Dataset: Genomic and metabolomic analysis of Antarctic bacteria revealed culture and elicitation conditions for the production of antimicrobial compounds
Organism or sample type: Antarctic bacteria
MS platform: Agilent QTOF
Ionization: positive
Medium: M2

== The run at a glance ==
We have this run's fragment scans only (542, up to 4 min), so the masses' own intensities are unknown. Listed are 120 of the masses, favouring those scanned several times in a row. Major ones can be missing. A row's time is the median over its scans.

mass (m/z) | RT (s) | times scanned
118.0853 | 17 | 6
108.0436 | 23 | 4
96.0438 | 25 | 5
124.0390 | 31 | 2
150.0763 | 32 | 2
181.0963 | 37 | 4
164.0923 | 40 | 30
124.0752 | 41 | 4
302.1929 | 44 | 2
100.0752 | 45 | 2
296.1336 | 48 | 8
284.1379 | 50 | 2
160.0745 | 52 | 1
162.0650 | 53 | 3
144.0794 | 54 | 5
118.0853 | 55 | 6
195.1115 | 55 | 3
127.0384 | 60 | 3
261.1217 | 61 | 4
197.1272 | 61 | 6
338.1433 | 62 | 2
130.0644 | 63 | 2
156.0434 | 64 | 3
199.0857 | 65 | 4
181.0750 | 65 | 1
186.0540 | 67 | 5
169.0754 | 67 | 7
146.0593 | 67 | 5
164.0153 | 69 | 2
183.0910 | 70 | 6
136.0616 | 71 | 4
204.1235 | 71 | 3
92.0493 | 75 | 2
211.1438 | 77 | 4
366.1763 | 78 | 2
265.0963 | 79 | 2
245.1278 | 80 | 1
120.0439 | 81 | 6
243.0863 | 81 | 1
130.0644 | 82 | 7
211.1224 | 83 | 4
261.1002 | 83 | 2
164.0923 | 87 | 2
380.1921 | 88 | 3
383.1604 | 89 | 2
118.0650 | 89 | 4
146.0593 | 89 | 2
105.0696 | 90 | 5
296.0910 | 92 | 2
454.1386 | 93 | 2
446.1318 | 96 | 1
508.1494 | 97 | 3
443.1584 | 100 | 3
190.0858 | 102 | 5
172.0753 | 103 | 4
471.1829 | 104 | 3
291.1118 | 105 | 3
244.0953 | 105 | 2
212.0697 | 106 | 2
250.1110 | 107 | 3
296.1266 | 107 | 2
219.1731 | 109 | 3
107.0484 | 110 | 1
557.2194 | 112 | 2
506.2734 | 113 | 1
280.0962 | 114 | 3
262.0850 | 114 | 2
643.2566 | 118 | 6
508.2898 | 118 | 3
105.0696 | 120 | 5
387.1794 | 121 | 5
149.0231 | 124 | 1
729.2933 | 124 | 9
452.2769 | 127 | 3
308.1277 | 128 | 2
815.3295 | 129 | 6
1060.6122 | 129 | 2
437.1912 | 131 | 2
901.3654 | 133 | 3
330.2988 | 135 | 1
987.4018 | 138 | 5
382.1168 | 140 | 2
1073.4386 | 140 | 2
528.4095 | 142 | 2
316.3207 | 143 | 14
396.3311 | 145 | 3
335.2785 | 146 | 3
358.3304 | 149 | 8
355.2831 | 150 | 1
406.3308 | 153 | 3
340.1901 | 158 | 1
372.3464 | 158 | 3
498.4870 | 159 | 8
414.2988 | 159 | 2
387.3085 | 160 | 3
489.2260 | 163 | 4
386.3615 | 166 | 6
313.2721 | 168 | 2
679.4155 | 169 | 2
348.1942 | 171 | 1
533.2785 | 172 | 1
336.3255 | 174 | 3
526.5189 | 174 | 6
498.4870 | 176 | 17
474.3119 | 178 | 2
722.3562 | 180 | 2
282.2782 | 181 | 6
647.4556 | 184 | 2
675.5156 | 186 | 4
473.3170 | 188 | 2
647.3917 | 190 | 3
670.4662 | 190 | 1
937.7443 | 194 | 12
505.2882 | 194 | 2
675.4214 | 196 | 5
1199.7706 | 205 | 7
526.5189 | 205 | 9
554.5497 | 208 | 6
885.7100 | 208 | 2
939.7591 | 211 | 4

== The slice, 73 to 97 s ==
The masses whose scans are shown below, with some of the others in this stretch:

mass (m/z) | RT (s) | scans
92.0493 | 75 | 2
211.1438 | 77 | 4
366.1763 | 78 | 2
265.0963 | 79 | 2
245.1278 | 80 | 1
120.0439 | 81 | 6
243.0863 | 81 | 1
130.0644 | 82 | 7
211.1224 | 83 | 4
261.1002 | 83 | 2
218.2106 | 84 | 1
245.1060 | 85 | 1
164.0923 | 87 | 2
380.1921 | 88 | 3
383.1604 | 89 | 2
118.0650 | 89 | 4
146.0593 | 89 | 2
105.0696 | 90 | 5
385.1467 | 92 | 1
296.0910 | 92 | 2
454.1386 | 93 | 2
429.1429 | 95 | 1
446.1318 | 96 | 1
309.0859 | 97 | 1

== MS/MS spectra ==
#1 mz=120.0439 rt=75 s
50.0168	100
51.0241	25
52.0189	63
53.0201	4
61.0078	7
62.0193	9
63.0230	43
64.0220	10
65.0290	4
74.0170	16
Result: C7H6NO+; most likely C7H5NO as [M+H]+. No structure assigned. This scan alone may not settle the call.
Chance of each structure for C7H5NO [M+H]+:
22% Anthranil, c1ccc2nocc2c1
4% Benzisoxazole, c1ccc2oncc2c1
74% not listed
Assigned peaks:
51.0241 C4H3+ loss of C3H3NO
52.0189 C3H2N+ loss of C4H4O
63.0230 C5H3+ loss of C2H3NO

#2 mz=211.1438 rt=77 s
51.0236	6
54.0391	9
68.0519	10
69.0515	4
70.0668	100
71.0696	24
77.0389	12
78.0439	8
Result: The ion is C11H19N2O2+. This scan alone may not settle the call. Much of the strong signal is not assigned to this ion.

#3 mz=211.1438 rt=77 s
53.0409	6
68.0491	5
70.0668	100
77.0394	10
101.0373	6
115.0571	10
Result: The ion is C11H19N2O2+. This scan alone may not settle the call. Much of the strong signal is not assigned to this ion.

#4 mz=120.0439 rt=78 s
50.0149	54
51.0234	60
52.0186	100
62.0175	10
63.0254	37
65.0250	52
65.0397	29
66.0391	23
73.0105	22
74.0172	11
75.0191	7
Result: C7H6NO+; most likely C7H5NO as [M+H]+. No structure assigned.
Chance of each structure for C7H5NO [M+H]+:
19% Anthranil, c1ccc2nocc2c1
15% Phenyl isocyanate, O=C=Nc1ccccc1
6% Benzisoxazole, c1ccc2oncc2c1
60% not listed
Assigned peaks:
51.0234 C4H3+ loss of C3H3NO
52.0186 C3H2N+ loss of C4H4O
65.0397 C5H5+ loss of C2HNO

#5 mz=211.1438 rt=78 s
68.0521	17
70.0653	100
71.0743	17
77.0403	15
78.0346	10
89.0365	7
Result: C11H19N2O2+; most likely C11H18N2O2 as [M+H]+. No structure assigned.
Chance of each structure for C11H18N2O2 [M+H]+:
49% Cyclo(proline-leucine), CC(C)CC1NC(=O)C2CCCN2C1=O
51% not listed
Assigned peaks:
70.0653 C4H8N+
78.0346 C5H4N+

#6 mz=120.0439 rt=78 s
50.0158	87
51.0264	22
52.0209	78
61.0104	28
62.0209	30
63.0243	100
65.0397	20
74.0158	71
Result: The ion is C7H6NO+.
Assigned peaks:
63.0243 C5H3+ loss of C2H3NO
65.0397 C5H5+ loss of C2HNO

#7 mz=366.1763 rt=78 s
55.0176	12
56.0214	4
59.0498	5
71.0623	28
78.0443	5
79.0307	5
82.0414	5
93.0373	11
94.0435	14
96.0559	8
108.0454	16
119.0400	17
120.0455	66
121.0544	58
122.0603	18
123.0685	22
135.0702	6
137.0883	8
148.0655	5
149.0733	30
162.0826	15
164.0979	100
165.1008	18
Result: Best ion formula, uncertain: C16H24N5O5+. This scan alone may not settle the call. Much of the strong signal is not assigned to this ion.

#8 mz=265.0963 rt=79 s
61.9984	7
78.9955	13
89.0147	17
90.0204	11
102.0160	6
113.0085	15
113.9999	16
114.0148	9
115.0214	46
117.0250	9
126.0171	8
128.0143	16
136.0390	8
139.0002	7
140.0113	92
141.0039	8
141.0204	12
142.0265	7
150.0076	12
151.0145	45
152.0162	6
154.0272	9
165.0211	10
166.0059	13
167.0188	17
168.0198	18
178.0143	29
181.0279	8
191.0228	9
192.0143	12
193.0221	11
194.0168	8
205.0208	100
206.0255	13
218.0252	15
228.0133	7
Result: Best ion formula, uncertain: C16H13N2O2+. This scan alone may not settle the call. Much of the strong signal is not assigned to this ion.

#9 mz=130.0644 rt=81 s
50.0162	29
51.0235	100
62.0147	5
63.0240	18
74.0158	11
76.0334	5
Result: Level 2: Quinoline | C9H7N | [M+H]+ | c1ccc2ncccc2c1.
Assigned peaks:
51.0235 C4H3+ loss of C5H5N
63.0240 C5H3+ loss of C4H5N

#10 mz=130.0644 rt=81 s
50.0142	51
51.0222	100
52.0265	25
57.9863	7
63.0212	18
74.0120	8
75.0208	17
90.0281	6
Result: [M+H]+ of C9H7N. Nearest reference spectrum Quinoline, c1ccc2ccccc2n1; the fit is partial, so an isomer is as likely.
Assigned peaks:
51.0222 C4H3+ loss of C5H5N
63.0212 C5H3+ loss of C4H5N

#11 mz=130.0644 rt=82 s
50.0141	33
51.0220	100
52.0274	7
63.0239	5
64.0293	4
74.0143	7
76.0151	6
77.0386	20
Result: Level 3: C9H7N | [M+H]+ | Quinoline or isomer | c1ccc2ncccc2c1.
Assigned peaks:
51.0220 C4H3+ loss of C5H5N
63.0239 C5H3+ loss of C4H5N
77.0386 C6H5+ loss of C3H3N

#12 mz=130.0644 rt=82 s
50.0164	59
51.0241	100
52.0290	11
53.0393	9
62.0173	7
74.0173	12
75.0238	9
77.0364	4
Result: Putatively Quinoline (C9H7N, [M+H]+): c1ccc2ccccc2n1.
Assigned peaks:
51.0241 C4H3+ loss of C5H5N

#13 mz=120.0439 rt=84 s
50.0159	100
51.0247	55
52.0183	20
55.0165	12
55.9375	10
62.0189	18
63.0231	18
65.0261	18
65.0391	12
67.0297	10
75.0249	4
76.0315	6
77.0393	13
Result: C7H6NO+; most likely C7H5NO as [M+H]+. No structure assigned.
Chance of each structure for C7H5NO [M+H]+:
24% Anthranil, c1ccc2nocc2c1
12% Phenyl isocyanate, O=C=Nc1ccccc1
8% Benzisoxazole, c1ccc2oncc2c1
3% 7-azabicyclo[4.2.0]octa-1,3,5-trien-8-one, O=C1Nc2ccccc21
53% not listed
Assigned peaks:
55.0165 C3H3O+ loss of C4H3N
63.0231 C5H3+ loss of C2H3NO
65.0391 C5H5+ loss of C2HNO
77.0393 C6H5+ loss of HNCO

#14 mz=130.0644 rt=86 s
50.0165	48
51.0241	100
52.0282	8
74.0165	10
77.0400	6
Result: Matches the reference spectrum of Quinoline. Formula C9H7N, ion [M+H]+, structure c1ccc2ncccc2c1.
Assigned peaks:
51.0241 C4H3+ loss of C5H5N

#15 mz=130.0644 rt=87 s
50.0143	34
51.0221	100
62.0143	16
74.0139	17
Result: Putatively Quinoline (C9H7N, [M+H]+): c1ccc2ncccc2c1.
Assigned peaks:
51.0221 C4H3+ loss of C5H5N

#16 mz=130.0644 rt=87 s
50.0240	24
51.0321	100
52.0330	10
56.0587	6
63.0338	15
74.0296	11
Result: The ion is C9H8N+. This scan alone may not settle the call. Much of the strong signal is not assigned to this ion.

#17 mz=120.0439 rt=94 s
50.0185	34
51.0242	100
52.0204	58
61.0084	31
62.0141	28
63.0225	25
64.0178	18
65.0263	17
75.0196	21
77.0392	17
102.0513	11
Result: C7H6NO+; most likely C7H5NO as [M+H]+. No structure assigned.
Chance of each structure for C7H5NO [M+H]+:
24% Anthranil, c1ccc2nocc2c1
12% Phenyl isocyanate, O=C=Nc1ccccc1
8% Benzisoxazole, c1ccc2oncc2c1
3% 7-azabicyclo[4.2.0]octa-1,3,5-trien-8-one, O=C1Nc2ccccc21
53% not listed
Assigned peaks:
51.0242 C4H3+ loss of C3H3NO
63.0225 C5H3+ loss of C2H3NO
64.0178 C4H2N+ loss of C3H4O
77.0392 C6H5+ loss of HNCO

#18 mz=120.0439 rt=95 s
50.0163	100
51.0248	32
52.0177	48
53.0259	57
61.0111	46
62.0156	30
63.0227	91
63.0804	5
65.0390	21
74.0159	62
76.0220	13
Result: The ion is C7H6NO+.
Assigned peaks:
52.0177 C3H2N+ loss of C4H4O
63.0227 C5H3+ loss of C2H3NO
65.0390 C5H5+ loss of C2HNO

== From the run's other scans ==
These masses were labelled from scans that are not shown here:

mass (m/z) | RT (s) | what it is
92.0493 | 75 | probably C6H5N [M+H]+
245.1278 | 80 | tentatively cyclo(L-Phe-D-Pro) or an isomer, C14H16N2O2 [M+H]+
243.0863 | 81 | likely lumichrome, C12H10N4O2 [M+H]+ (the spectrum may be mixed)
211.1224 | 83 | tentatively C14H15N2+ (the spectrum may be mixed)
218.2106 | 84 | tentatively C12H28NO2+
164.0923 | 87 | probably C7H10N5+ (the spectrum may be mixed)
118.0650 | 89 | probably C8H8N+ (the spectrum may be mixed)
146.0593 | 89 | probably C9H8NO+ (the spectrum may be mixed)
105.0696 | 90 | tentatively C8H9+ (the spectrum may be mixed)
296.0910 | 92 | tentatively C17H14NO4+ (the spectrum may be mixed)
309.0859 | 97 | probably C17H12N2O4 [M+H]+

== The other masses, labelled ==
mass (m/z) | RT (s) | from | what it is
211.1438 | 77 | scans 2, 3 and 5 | probably C11H18N2O2 [M+H]+
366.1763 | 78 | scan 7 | tentatively C16H24N5O5+ (the spectrum may be mixed)
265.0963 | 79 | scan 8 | tentatively C16H13N2O2+ (the spectrum may be mixed)
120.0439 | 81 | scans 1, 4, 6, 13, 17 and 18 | probably C7H5NO [M+H]+
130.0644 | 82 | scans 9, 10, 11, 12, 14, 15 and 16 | putatively Quinoline, C9H7N [M+H]+
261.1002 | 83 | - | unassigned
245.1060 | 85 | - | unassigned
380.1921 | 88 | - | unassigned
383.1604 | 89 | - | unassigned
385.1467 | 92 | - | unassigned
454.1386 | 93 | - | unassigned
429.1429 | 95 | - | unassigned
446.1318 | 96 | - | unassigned